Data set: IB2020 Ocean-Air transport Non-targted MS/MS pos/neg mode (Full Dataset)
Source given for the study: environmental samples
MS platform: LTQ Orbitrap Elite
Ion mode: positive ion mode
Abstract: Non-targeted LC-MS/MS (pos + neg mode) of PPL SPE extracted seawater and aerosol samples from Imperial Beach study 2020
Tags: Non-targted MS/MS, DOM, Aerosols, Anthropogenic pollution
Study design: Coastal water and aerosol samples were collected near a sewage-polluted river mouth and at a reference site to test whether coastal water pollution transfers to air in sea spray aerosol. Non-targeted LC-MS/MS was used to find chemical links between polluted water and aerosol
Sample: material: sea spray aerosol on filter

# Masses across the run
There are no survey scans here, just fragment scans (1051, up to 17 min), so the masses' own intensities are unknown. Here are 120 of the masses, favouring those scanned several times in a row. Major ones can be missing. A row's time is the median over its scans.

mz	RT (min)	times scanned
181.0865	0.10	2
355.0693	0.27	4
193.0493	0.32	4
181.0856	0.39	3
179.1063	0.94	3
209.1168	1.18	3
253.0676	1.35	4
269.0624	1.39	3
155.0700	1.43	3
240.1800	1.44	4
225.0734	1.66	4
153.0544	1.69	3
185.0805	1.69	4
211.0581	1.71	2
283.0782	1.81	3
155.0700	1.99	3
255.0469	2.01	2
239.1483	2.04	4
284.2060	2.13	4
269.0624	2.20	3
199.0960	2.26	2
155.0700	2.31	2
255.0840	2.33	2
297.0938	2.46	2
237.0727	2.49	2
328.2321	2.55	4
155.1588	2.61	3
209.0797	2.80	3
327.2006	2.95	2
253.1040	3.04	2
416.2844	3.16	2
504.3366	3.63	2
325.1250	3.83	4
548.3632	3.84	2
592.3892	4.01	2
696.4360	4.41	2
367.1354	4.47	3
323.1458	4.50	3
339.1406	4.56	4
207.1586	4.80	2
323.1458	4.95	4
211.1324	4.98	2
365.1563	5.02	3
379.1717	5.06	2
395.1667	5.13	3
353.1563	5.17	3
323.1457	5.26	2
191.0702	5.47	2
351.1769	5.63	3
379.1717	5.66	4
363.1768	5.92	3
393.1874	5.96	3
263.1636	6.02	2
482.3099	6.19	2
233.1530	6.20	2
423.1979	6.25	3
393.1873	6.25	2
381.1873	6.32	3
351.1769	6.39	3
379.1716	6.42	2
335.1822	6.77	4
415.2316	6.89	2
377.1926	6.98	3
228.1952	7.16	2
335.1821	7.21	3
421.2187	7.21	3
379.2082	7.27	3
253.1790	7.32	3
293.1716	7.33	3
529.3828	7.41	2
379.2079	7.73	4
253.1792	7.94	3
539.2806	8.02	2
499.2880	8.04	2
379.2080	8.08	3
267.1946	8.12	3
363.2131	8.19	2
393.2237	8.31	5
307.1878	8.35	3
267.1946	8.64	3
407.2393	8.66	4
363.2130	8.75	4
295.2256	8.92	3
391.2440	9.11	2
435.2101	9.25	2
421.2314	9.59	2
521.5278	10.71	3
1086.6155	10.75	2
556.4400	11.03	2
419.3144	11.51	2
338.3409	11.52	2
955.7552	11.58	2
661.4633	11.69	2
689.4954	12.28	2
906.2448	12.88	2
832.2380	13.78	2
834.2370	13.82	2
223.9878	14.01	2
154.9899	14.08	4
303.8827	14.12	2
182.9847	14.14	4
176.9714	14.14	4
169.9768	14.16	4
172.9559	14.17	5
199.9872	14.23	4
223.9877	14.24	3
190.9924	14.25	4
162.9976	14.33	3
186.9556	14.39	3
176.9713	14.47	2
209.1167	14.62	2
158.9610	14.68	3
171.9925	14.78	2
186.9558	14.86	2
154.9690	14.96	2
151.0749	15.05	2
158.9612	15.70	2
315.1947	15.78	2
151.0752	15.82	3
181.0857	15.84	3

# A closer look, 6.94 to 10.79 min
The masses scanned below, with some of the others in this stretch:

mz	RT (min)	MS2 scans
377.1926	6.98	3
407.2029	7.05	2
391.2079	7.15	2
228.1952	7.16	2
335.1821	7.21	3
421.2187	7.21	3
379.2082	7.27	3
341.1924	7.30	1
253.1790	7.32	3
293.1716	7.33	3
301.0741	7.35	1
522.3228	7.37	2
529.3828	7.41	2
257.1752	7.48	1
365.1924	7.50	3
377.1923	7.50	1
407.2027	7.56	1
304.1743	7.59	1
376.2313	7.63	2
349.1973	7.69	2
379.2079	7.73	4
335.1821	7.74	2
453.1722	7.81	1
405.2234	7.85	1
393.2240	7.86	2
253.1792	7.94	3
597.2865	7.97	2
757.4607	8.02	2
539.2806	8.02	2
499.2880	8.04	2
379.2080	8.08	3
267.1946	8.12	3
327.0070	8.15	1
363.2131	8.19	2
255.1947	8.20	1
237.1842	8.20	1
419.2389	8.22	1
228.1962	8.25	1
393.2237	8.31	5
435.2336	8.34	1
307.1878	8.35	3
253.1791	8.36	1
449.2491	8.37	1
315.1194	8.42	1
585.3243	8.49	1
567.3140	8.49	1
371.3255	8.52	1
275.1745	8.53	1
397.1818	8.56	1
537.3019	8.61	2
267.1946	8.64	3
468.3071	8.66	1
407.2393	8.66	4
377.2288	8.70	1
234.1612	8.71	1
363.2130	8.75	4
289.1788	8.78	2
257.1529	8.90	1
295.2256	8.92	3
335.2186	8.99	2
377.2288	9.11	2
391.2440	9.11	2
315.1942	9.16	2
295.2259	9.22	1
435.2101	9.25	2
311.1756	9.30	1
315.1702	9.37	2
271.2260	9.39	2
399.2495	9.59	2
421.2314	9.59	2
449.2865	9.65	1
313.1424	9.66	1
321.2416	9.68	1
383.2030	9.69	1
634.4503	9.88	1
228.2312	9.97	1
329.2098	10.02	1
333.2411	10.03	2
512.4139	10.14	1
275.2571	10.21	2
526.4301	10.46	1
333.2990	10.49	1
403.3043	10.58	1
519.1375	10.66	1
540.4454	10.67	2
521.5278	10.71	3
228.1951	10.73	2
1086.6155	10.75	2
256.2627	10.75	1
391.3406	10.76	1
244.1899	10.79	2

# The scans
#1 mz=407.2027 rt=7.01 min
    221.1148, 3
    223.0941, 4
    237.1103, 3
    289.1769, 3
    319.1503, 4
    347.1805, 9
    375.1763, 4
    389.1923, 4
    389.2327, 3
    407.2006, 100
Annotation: Likely formula C20H32O7 ([M+Na]+, ion C20H32NaO7+). (p = 0.80).
Fragment ions: m/z 221.1148 C11H18NaO3+ loss of C9H14O4 | m/z 223.0941 C10H16NaO4+ loss of C10H16O3 | m/z 237.1103 C13H17O4+ loss of C7H15NaO3 | m/z 289.1769 C16H26NaO3+ loss of C4H6O4 | m/z 319.1503 C16H24NaO5+ loss of C4H8O2 | m/z 347.1805 C18H28NaO5+ loss of C2H4O2 | m/z 375.1763 C19H28NaO6+ loss of CH4O | m/z 389.1923 C20H30NaO6+ loss of H2O | m/z 407.2006 C20H32NaO7+ (precursor)

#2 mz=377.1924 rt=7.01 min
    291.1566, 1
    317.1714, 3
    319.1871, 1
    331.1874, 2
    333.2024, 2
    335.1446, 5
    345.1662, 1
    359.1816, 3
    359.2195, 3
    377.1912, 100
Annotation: Tentative composition C19H30NaO6+. (p = 0.59).
Fragment ions: m/z 291.1566 C15H24NaO4+ loss of C4H6O2 | m/z 317.1714 C17H26NaO4+ loss of C2H4O2 | m/z 319.1871 C17H28NaO4+ loss of C2H2O2 | m/z 331.1874 C18H28NaO4+ loss of CH2O2 | m/z 333.2024 C18H30NaO4+ loss of CO2 | m/z 335.1446 C16H24NaO6+ loss of C3H6 | m/z 345.1662 C18H26NaO5+ loss of CH4O | m/z 359.1816 C19H28NaO5+ loss of H2O | m/z 377.1912 C19H30NaO6+ (precursor)

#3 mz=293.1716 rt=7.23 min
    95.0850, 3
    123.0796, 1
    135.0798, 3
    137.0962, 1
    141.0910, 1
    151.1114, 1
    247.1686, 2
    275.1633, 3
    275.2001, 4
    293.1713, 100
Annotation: Tentative composition C15H26NaO4+. The call may need more than this one scan. (p = 0.61).
Fragment ions: m/z 95.0850 C7H11+ loss of C8H15NaO4 | m/z 123.0796 C8H11O+ loss of C7H15NaO3 | m/z 135.0798 C9H11O+ | m/z 137.0962 C9H13O+ loss of C6H13NaO3 | m/z 141.0910 C8H13O2+ loss of C7H13NaO2 | m/z 151.1114 C10H15O+ loss of C5H11NaO3 | m/z 293.1713 C15H26NaO4+ (precursor)

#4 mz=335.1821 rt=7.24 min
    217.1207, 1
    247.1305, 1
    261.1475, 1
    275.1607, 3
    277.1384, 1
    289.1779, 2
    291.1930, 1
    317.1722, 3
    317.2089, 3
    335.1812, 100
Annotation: Tentative composition C17H28NaO5+. (p = 0.84).
Fragment ions: m/z 217.1207 C14H17O2+ | m/z 261.1475 C16H21O3+ | m/z 275.1607 C15H24NaO3+ loss of C2H4O2 | m/z 335.1812 C17H28NaO5+ (precursor)

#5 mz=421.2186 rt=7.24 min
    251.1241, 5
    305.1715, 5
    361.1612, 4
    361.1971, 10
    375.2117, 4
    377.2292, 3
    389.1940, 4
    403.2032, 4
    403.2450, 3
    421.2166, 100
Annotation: Tentative composition C21H34NaO7+. (p = 0.65).
Fragment ions: m/z 251.1241 C12H20NaO4+ loss of C9H14O3 | m/z 305.1715 C16H26NaO4+ loss of C5H8O3 | m/z 361.1612 C18H26NaO6+ loss of C3H8O | m/z 361.1971 C19H30NaO5+ loss of C2H4O2 | m/z 375.2117 C20H32NaO5+ loss of CH2O2 | m/z 377.2292 C20H34NaO5+ loss of CO2 | m/z 421.2166 C21H34NaO7+ (precursor)

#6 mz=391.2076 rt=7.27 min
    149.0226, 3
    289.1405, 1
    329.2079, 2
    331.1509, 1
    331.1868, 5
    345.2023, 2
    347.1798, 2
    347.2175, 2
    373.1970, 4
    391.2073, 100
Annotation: Tentative composition C20H32NaO6+. (p = 0.90).
Fragment ions: m/z 149.0226 C8H5O3+ | m/z 289.1405 C15H22NaO4+ loss of C5H10O2 | m/z 329.2079 C19H30NaO3+ loss of CH2O3 | m/z 331.1509 C17H24NaO5+ loss of C3H8O | m/z 331.1868 C18H28NaO4+ loss of C2H4O2 | m/z 345.2023 C19H30NaO4+ loss of CH2O2 | m/z 347.2175 C19H32NaO4+ loss of CO2 | m/z 373.1970 C20H30NaO5+ loss of H2O | m/z 391.2073 C20H32NaO6+ (precursor)

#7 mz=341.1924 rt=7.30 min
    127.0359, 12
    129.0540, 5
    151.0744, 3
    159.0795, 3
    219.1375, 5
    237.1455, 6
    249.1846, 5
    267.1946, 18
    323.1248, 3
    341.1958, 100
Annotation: Fragments with one fitting formula: 129.0540 C6H9O3+. Candidate ion formulas, none certain: C16H30NaO6+, score 0.13. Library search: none.

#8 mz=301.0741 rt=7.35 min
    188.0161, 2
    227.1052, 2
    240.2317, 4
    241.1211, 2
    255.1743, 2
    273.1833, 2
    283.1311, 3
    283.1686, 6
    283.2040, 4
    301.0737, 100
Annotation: No confident formula. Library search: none.

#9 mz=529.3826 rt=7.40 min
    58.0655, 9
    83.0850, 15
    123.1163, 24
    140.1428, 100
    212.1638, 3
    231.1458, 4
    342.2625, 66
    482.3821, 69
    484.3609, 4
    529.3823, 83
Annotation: Likely formula C28H52N2O7 ([M+H]+, ion C28H53N2O7+). (p = 0.85).
Fragment ions: m/z 58.0655 C3H8N+ | m/z 83.0850 C6H11+ | m/z 123.1163 C9H15+ | m/z 140.1428 C9H18N+ | m/z 342.2625 C19H36NO4+ loss of C9H17NO3 | m/z 484.3609 C27H50NO6+ loss of CH3NO | m/z 529.3823 C28H53N2O7+ (precursor)

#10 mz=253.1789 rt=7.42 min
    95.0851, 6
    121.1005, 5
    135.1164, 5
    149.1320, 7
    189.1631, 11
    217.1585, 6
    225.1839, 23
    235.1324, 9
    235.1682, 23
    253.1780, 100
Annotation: Level 3: related to the [M+H]+ ion of parthenolide, C=C1C(=O)OC2C1CCC(C)=CCCC1(C)OC21, with +H4 (+4.0313 Da). Likely C15H24O3, observed as [M+H]+. The scaffold is a hypothesis.
Fragment ions: m/z 95.0851 C7H11+ loss of C8H14O3 | m/z 121.1005 C9H13+ loss of C6H12O3 | m/z 135.1164 C10H15+ loss of C5H10O3 | m/z 149.1320 C11H17+ loss of C4H8O3 | m/z 189.1631 C14H21+ loss of CH2O2 + H2O | m/z 217.1585 C15H21O+ loss of 2 H2O | m/z 235.1682 C15H23O2+ loss of H2O | m/z 253.1780 C15H25O3+ (precursor)

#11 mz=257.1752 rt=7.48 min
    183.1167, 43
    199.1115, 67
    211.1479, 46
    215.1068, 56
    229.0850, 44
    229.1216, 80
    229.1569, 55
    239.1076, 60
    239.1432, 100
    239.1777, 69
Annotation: No confident formula. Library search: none.

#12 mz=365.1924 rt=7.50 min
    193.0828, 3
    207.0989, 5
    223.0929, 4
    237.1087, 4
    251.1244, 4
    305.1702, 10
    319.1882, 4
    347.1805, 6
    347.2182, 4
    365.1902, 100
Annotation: Tentative composition C18H30NaO6+. (p = 0.65).
Fragment ions: m/z 193.0828 C9H14NaO3+ loss of C9H16O3 | m/z 207.0989 C10H16NaO3+ loss of C8H14O3 | m/z 223.0929 C10H16NaO4+ loss of C8H14O2 | m/z 237.1087 C11H18NaO4+ loss of C7H12O2 | m/z 251.1244 C12H20NaO4+ loss of C6H10O2 | m/z 305.1702 C16H26NaO4+ loss of C2H4O2 | m/z 347.1805 C18H28NaO5+ loss of H2O | m/z 365.1902 C18H30NaO6+ (precursor)

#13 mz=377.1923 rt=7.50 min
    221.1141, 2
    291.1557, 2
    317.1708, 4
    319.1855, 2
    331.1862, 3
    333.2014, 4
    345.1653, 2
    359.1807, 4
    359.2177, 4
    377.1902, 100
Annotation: Tentative composition C19H30NaO6+. (p = 0.84).
Fragment ions: m/z 221.1141 C11H18NaO3+ loss of C8H12O3 | m/z 291.1557 C15H24NaO4+ loss of C4H6O2 | m/z 317.1708 C17H26NaO4+ loss of C2H4O2 | m/z 319.1855 C17H28NaO4+ loss of C2H2O2 | m/z 331.1862 C18H28NaO4+ loss of CH2O2 | m/z 333.2014 C18H30NaO4+ loss of CO2 | m/z 345.1653 C18H26NaO5+ loss of CH4O | m/z 359.1807 C19H28NaO5+ loss of H2O | m/z 377.1902 C19H30NaO6+ (precursor)

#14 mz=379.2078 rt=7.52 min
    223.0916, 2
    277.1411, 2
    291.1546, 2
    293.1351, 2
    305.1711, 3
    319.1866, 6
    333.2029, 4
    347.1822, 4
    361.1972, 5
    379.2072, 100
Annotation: Tentative composition C19H32NaO6+. (p = 0.56).
Fragment ions: m/z 291.1546 C15H24NaO4+ loss of C4H8O2 | m/z 293.1351 C14H22NaO5+ loss of C5H10O | m/z 305.1711 C16H26NaO4+ loss of C3H6O2 | m/z 319.1866 C17H28NaO4+ loss of C2H4O2 | m/z 333.2029 C18H30NaO4+ loss of CH2O2 | m/z 347.1822 C18H28NaO5+ loss of CH4O | m/z 361.1972 C19H30NaO5+ loss of H2O | m/z 379.2072 C19H32NaO6+ (precursor)

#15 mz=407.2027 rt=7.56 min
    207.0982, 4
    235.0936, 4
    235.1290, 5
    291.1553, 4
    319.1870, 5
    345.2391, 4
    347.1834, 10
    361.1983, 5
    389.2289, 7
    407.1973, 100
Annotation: No confident formula. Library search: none.

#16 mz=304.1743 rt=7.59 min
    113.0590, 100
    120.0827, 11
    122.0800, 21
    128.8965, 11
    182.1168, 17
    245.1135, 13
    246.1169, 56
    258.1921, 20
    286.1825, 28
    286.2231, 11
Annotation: Tentative composition C14H26NO6+. This scan alone may not settle the call.

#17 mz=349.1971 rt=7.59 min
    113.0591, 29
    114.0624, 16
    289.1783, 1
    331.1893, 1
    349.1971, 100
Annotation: Tentative composition C18H30NaO5+. This scan alone may not settle the call. (p = 0.80).
Chance of each structure for C18H30O5 [M+Na]+: Penisporolide A, CCC(O)CCCCC1CCC2(CC3OC(=O)C(C)(C)C3O2)O1 0.07 | CC1C(O)C=C2CCCCC2C1CCC(O)CC(O)CC(=O)O 0.04 | other 0.89
Fragment ions: m/z 113.0591 C6H9O2+ | m/z 349.1971 C18H30NaO5+ (precursor)

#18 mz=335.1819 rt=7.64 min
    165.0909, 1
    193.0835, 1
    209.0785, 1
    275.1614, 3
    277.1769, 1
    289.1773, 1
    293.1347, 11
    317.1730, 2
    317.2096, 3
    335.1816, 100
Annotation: Likely formula C17H28O5 ([M+Na]+, ion C17H28NaO5+). (p = 0.73).
Fragment ions: m/z 165.0909 C10H13O2+ loss of C7H15NaO3 | m/z 193.0835 C9H14NaO3+ loss of C8H14O2 | m/z 209.0785 C9H14NaO4+ loss of C8H14O | m/z 275.1614 C15H24NaO3+ loss of C2H4O2 | m/z 277.1769 C15H26NaO3+ loss of C2H2O2 | m/z 293.1347 C14H22NaO5+ loss of C3H6 | m/z 335.1816 C17H28NaO5+ (precursor)

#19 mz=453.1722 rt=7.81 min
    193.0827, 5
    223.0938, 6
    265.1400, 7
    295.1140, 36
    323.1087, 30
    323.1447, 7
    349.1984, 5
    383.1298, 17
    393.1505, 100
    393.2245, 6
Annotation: Tentative composition C20H30NaO10+. (p = 0.71).
Fragment ions: m/z 193.0827 C9H14NaO3+ | m/z 223.0938 C10H16NaO4+ | m/z 265.1400 C13H22NaO4+ loss of C7H8O6 | m/z 295.1140 C13H20NaO6+ loss of C7H10O4 | m/z 323.1087 C14H20NaO7+ loss of C6H10O3 | m/z 323.1447 C15H24NaO6+ loss of C5H6O4 | m/z 383.1298 C16H24NaO9+ loss of C4H6O | m/z 393.1505 C18H26NaO8+ loss of C2H4O2

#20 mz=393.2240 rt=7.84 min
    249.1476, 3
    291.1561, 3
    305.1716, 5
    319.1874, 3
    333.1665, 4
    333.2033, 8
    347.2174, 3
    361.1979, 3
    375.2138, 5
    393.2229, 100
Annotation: Tentative composition C20H34NaO6+. (p = 0.69).
Fragment ions: m/z 249.1476 C15H21O3+ | m/z 291.1561 C15H24NaO4+ loss of C5H10O2 | m/z 305.1716 C16H26NaO4+ loss of C4H8O2 | m/z 319.1874 C17H28NaO4+ loss of C3H6O2 | m/z 333.1665 C17H26NaO5+ loss of C3H8O | m/z 333.2033 C18H30NaO4+ loss of C2H4O2 | m/z 347.2174 C19H32NaO4+ loss of CH2O2 | m/z 361.1979 C19H30NaO5+ loss of CH4O | m/z 375.2138 C20H32NaO5+ loss of H2O | m/z 393.2229 C20H34NaO6+ (precursor)

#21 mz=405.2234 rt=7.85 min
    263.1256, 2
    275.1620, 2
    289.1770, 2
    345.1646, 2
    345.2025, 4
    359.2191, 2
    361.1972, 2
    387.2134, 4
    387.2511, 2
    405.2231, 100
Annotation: Likely formula C21H34O6 ([M+Na]+, ion C21H34NaO6+). (p = 0.93).
Fragment ions: m/z 289.1770 C16H26NaO3+ loss of C5H8O3 | m/z 345.1646 C18H26NaO5+ loss of C3H8O | m/z 345.2025 C19H30NaO4+ loss of C2H4O2 | m/z 359.2191 C20H32NaO4+ loss of CH2O2 | m/z 361.1972 C19H30NaO5+ loss of C2H4O | m/z 387.2134 C21H32NaO5+ loss of H2O | m/z 405.2231 C21H34NaO6+ (precursor)

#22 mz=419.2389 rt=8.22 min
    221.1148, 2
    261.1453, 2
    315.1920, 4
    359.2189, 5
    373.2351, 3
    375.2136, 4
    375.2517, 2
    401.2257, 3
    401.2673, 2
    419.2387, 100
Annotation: Tentative composition C22H36NaO6+. (p = 0.60).
Fragment ions: m/z 221.1148 C11H18NaO3+ loss of C11H18O3 | m/z 261.1453 C14H22NaO3+ loss of C8H14O3 | m/z 315.1920 C18H28NaO3+ loss of C4H8O3 | m/z 359.2189 C20H32NaO4+ loss of C2H4O2 | m/z 375.2136 C20H32NaO5+ loss of C2H4O | m/z 419.2387 C22H36NaO6+ (precursor)

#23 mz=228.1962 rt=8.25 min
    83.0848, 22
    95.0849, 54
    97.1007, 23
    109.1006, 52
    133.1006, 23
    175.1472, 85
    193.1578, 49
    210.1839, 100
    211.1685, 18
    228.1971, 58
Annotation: The ion is C13H26NO2+. (p = 1.00).
Fragment ions: m/z 83.0848 C6H11+ loss of C7H15NO2 | m/z 95.0849 C7H11+ loss of C6H15NO2 | m/z 97.1007 C7H13+ loss of C6H13NO2 | m/z 109.1006 C8H13+ loss of C5H13NO2 | m/z 133.1006 C10H13+ | m/z 175.1472 C13H19+ loss of 2 H2O + NH3 | m/z 193.1578 C13H21O+ loss of H2O + NH3 | m/z 210.1839 C13H24NO+ loss of H2O | m/z 211.1685 C13H23O2+ loss of NH3 | m/z 228.1971 C13H26NO2+ (precursor)

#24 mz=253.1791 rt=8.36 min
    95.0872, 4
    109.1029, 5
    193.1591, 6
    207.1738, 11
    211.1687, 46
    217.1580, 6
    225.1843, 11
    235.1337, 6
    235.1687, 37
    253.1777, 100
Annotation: Likely formula C15H24O3 ([M+H]+, ion C15H25O3+). (p = 0.81).
Fragment ions: m/z 207.1738 C14H23O+ loss of CH2O2 | m/z 211.1687 C13H23O2+ loss of C2H2O | m/z 217.1580 C15H21O+ loss of 2 H2O | m/z 225.1843 C14H25O2+ loss of CO | m/z 235.1687 C15H23O2+ loss of H2O | m/z 253.1777 C15H25O3+ (precursor)

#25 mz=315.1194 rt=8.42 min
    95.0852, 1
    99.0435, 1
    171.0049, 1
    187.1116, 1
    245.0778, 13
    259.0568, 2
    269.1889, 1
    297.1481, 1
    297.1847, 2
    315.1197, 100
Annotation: Likely formula C16H20O5 ([M+Na]+, ion C16H20NaO5+). (p = 0.92).
Chance of each structure for C16H20O5 [M+Na]+: CCCCOC(=O)c1ccccc1C(=O)OCC1(C)CO1 (in silico) 0.08 | 2-O-butanoyl 1-O-butyl benzene-1,2-dicarboxylate, CCCCOC(=O)c1ccccc1C(=O)OC(=O)CCC 0.07 | other 0.85
Fragment ions: m/z 95.0852 C7H11+ | m/z 99.0435 C5H7O2+ | m/z 187.1116 C13H15O+ loss of C3H5NaO4 | m/z 245.0778 C12H14NaO4+ loss of C4H6O | m/z 259.0568 C12H12NaO5+ loss of C4H8 | m/z 315.1197 C16H20NaO5+ (precursor)

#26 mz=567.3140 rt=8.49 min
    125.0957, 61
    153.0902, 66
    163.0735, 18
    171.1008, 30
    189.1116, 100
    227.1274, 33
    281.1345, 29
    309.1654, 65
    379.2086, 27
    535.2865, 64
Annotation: Tentative composition C30H47O10+. This ion alone may not settle the call. (p = 0.81).
Fragment ions: m/z 125.0957 C8H13O+ | m/z 153.0902 C9H13O2+ | m/z 171.1008 C9H15O3+ | m/z 189.1116 C9H17O4+ | m/z 227.1274 C12H19O4+ | m/z 379.2086 C21H31O6+ loss of C9H16O4 | m/z 535.2865 C29H43O9+ loss of CH4O

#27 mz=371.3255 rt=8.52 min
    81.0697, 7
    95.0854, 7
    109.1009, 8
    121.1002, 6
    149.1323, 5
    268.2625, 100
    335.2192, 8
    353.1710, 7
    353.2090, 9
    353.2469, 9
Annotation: The ion is C21H43N2O3+. (p = 0.92).
Fragment ions: m/z 81.0697 C6H9+ | m/z 95.0854 C7H11+ | m/z 109.1009 C8H13+ | m/z 121.1002 C9H13+ | m/z 149.1323 C11H17+ | m/z 268.2625 C17H34NO+ loss of C4H9NO2

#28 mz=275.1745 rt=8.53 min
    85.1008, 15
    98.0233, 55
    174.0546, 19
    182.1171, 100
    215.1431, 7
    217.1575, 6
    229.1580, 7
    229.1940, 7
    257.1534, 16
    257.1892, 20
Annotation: Likely formula C16H22N2O2 ([M+H]+, ion C16H23N2O2+). (p = 0.92).
Fragment ions: m/z 85.1008 C6H13+ loss of C10H10N2O2 | m/z 98.0233 C4H4NO2+ loss of C12H19N | m/z 174.0546 C10H8NO2+ loss of C6H15N | m/z 182.1171 C10H16NO2+ loss of C6H7N | m/z 215.1431 C15H19O+ loss of CH4N2O | m/z 217.1575 C15H21O+ loss of CH2N2O

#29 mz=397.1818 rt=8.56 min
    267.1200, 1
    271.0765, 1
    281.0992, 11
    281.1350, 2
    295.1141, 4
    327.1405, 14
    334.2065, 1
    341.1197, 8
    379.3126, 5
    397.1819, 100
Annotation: Likely formula C18H30O8 ([M+Na]+, ion C18H30NaO8+). (p = 0.99).
Fragment ions: m/z 267.1200 C12H20NaO5+ loss of C6H10O3 | m/z 281.0992 C12H18NaO6+ loss of C6H12O2 | m/z 281.1350 C13H22NaO5+ loss of C5H8O3 | m/z 295.1141 C13H20NaO6+ loss of C5H10O2 | m/z 327.1405 C14H24NaO7+ loss of C4H6O | m/z 341.1197 C14H22NaO8+ loss of C4H8 | m/z 397.1819 C18H30NaO8+ (precursor)

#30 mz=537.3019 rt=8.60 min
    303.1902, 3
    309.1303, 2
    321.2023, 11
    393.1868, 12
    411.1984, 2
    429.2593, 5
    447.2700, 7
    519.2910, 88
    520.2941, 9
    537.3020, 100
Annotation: Likely formula C27H46O9 ([M+Na]+, ion C27H46NaO9+). (p = 0.97).
Fragment ions: m/z 321.2023 C17H30NaO4+ | m/z 393.1868 C19H30NaO7+ loss of C8H16O2 | m/z 429.2593 C24H38NaO5+ loss of C3H8O4 | m/z 447.2700 C24H40NaO6+ loss of C3H6O3 | m/z 519.2910 C27H44NaO8+ loss of H2O | m/z 537.3020 C27H46NaO9+ (precursor)

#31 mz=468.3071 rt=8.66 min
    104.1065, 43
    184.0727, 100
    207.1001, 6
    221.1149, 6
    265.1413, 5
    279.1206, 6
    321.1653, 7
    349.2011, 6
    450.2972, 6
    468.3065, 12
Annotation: Fragments are those of a lysophosphatidylcholine. Mass fits LPC 14:0, C22H46NO7P, as [M+H]+.
Fragment ions: m/z 104.1065 C5H14NO+ | m/z 184.0727 C5H15NO4P+ | m/z 207.1001 C12H15O3+ | m/z 450.2972 C22H45NO6P+ loss of H2O | m/z 468.3065 C22H47NO7P+ (precursor)

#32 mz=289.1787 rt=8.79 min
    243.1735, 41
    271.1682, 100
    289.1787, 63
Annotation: Likely formula C18H24O3 ([M+H]+, ion C18H25O3+). (p = 0.97).
Fragment ions: m/z 243.1735 C17H23O+ loss of CH2O2 | m/z 271.1682 C18H23O2+ loss of H2O | m/z 289.1787 C18H25O3+ (precursor)

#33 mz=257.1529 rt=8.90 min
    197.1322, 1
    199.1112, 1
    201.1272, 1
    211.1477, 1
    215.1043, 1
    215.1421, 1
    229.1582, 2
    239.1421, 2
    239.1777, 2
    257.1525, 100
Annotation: The ion is C17H21O2+. (p = 0.99).
Fragment ions: m/z 197.1322 C15H17+ loss of C2H4O2 | m/z 199.1112 C14H15O+ loss of C3H6O | m/z 201.1272 C14H17O+ loss of C3H4O | m/z 211.1477 C16H19+ loss of CH2O2 | m/z 215.1421 C15H19O+ loss of C2H2O | m/z 229.1582 C16H21O+ loss of CO | m/z 239.1421 C17H19O+ loss of H2O | m/z 257.1525 C17H21O2+ (precursor)

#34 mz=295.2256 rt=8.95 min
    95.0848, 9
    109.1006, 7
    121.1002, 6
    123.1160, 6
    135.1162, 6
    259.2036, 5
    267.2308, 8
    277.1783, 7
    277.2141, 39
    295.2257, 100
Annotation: The ion is C18H31O3+. (p = 1.00).
Fragment ions: m/z 95.0848 C7H11+ | m/z 109.1006 C8H13+ loss of C10H18O3 | m/z 121.1002 C9H13+ loss of C9H18O3 | m/z 123.1160 C9H15+ loss of C9H16O3 | m/z 135.1162 C10H15+ loss of C8H16O3 | m/z 267.2308 C17H31O2+ loss of CO | m/z 277.2141 C18H29O2+ loss of H2O | m/z 295.2257 C18H31O3+ (precursor)

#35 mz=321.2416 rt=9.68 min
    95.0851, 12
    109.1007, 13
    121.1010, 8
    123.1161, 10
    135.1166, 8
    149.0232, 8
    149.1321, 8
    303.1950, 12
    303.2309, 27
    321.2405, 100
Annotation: The ion is C20H33O3+. (p = 1.00).
Fragment ions: m/z 95.0851 C7H11+ | m/z 109.1007 C8H13+ | m/z 121.1010 C9H13+ | m/z 123.1161 C9H15+ loss of C11H18O3 | m/z 135.1166 C10H15+ loss of C10H18O3 | m/z 149.1321 C11H17+ loss of C9H16O3 | m/z 303.2309 C20H31O2+ loss of H2O | m/z 321.2405 C20H33O3+ (precursor)

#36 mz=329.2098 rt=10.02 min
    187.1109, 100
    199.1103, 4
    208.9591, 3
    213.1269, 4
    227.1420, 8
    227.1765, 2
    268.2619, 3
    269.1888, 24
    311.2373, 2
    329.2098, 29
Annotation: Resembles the [M+H]+ spectrum of 1,4a-dimethyl-9-oxo-7-propan-2-yl-3,4,10,10a-tetrahydro-2H-phenanthrene-1-carboxylic acid (CC(C)c1ccc2c(c1)C(=O)CC1C(C)(C(=O)O)CCCC21C, m/z 315.1955); the precursor differs by +CH2. That gives C21H28O3 ([M+H]+). Treat the relationship as a lead only.
Fragment ions: m/z 187.1109 C13H15O+ loss of C8H14O2 | m/z 199.1103 C14H15O+ loss of C7H14O2 | m/z 213.1269 C15H17O+ loss of C6H12O2 | m/z 227.1420 C16H19O+ loss of C5H10O2 | m/z 269.1888 C19H25O+ loss of C2H4O2 | m/z 329.2098 C21H29O3+ (precursor)

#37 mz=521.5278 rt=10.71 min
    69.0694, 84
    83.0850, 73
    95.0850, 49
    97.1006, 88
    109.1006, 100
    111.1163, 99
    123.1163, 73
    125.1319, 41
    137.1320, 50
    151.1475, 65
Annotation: Tentative composition C35H69O2+. (p = 0.56).
Fragment ions: m/z 69.0694 C5H9+ | m/z 83.0850 C6H11+ | m/z 95.0850 C7H11+ | m/z 97.1006 C7H13+ | m/z 109.1006 C8H13+ | m/z 111.1163 C8H15+ | m/z 123.1163 C9H15+ | m/z 125.1319 C9H17+ | m/z 137.1320 C10H17+ | m/z 151.1475 C11H19+

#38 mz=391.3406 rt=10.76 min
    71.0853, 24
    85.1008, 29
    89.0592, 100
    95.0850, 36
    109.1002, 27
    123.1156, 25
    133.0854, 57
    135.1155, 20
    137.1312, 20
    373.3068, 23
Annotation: Likely formula C22H46O5 ([M+H]+, ion C22H47O5+). (p = 0.90). Likely class: Organooxygen compounds. This scan alone may not settle the call.
Chance of each structure for C22H46O5 [M+H]+: 2-[2-[2-(2-tetradecoxyethoxy)ethoxy]ethoxy]ethanol, CCCCCCCCCCCCCCOCCOCCOCCOCCO 0.13 | other 0.87
Fragment ions: m/z 71.0853 C5H11+ | m/z 85.1008 C6H13+ | m/z 95.0850 C7H11+ | m/z 109.1002 C8H13+ | m/z 123.1156 C9H15+ | m/z 135.1155 C10H15+ | m/z 137.1312 C10H17+

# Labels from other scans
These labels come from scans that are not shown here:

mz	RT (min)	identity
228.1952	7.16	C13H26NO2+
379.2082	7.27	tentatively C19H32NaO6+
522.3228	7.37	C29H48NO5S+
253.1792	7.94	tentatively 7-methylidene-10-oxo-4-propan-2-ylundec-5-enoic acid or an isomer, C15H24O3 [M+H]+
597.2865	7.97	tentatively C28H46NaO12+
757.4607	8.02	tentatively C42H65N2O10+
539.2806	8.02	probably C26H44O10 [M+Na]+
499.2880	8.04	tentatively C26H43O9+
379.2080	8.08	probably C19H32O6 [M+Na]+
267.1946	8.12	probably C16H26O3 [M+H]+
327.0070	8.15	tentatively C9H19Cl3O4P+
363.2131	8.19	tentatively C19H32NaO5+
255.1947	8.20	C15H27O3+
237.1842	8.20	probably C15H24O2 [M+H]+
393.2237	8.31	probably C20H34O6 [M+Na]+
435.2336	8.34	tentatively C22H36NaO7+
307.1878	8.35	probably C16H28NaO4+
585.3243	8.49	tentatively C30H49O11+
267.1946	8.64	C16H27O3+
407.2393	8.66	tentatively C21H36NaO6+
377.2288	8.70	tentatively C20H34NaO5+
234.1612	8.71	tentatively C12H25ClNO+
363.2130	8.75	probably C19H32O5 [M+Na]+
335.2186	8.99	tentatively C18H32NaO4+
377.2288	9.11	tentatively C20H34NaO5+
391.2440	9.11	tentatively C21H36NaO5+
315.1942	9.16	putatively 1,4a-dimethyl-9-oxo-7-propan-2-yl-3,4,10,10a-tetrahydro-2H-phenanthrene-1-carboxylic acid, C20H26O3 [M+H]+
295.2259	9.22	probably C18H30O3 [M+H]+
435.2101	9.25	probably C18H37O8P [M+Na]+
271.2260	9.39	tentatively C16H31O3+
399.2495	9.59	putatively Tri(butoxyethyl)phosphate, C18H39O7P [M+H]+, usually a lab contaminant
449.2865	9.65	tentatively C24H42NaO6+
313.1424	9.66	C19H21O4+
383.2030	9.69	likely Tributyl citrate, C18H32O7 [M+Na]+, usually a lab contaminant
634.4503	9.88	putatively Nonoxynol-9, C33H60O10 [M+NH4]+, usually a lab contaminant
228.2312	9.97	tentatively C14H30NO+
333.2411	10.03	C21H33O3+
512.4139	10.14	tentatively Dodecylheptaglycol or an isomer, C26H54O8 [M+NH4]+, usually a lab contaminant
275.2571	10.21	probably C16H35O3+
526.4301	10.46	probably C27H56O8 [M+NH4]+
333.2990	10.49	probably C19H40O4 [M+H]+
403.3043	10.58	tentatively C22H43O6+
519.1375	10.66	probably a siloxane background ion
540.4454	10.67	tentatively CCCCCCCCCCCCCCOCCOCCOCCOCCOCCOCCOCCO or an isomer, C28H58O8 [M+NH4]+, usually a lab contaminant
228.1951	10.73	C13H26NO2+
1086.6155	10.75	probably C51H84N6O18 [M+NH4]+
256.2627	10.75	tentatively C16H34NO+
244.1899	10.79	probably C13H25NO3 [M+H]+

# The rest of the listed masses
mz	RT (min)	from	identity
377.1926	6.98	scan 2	tentatively C19H30NaO6+
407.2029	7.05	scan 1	probably C20H32O7 [M+Na]+
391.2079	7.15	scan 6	tentatively C20H32NaO6+
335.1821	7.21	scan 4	tentatively C17H28NaO5+
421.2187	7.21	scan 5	tentatively C21H34NaO7+
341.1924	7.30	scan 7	unassigned
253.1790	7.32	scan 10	probably C15H24O3 [M+H]+
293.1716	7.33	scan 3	tentatively C15H26NaO4+
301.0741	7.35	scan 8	unassigned
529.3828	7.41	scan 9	probably C28H52N2O7 [M+H]+
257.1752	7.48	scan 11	unassigned
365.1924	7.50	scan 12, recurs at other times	tentatively C18H30NaO6+ (perhaps background, or a peak's tail)
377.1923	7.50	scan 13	tentatively C19H30NaO6+
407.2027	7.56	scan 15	unassigned
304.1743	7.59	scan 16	tentatively C14H26NO6+
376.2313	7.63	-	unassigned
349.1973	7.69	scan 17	tentatively C18H30NaO5+
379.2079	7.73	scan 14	tentatively C19H32NaO6+
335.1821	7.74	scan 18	probably C17H28O5 [M+Na]+
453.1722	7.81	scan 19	tentatively C20H30NaO10+
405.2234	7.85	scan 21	probably C21H34O6 [M+Na]+
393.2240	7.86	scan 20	tentatively C20H34NaO6+
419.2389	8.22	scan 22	tentatively C22H36NaO6+
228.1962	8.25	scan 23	C13H26NO2+
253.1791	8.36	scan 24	probably C15H24O3 [M+H]+
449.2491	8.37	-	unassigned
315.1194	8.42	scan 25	probably C16H20O5 [M+Na]+
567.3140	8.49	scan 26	tentatively C30H47O10+
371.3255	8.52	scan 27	C21H43N2O3+
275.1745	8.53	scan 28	probably C16H22N2O2 [M+H]+
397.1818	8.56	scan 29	probably C18H30O8 [M+Na]+
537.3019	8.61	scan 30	probably C27H46O9 [M+Na]+
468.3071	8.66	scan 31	LPC 14:0, C22H46NO7P [M+H]+
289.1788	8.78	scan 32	probably C18H24O3 [M+H]+
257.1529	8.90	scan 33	C17H21O2+
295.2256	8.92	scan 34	C18H31O3+
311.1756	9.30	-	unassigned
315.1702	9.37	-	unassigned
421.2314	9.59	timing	probably [M+Na]+ of the molecule that gives 399.2495 (putatively Tri(butoxyethyl)phosphate), usually a lab contaminant
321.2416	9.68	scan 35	C20H33O3+
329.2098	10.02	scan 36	probably C21H28O3 [M+H]+
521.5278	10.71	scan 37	tentatively C35H69O2+
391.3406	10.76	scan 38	probably C22H46O5 [M+H]+

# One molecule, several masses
- At 9.59 min, 2 masses probably come from one molecule, putatively Tri(butoxyethyl)phosphate (C18H39O7P), usually a lab contaminant: 399.2495 [M+H]+ and 421.2314 [M+Na]+.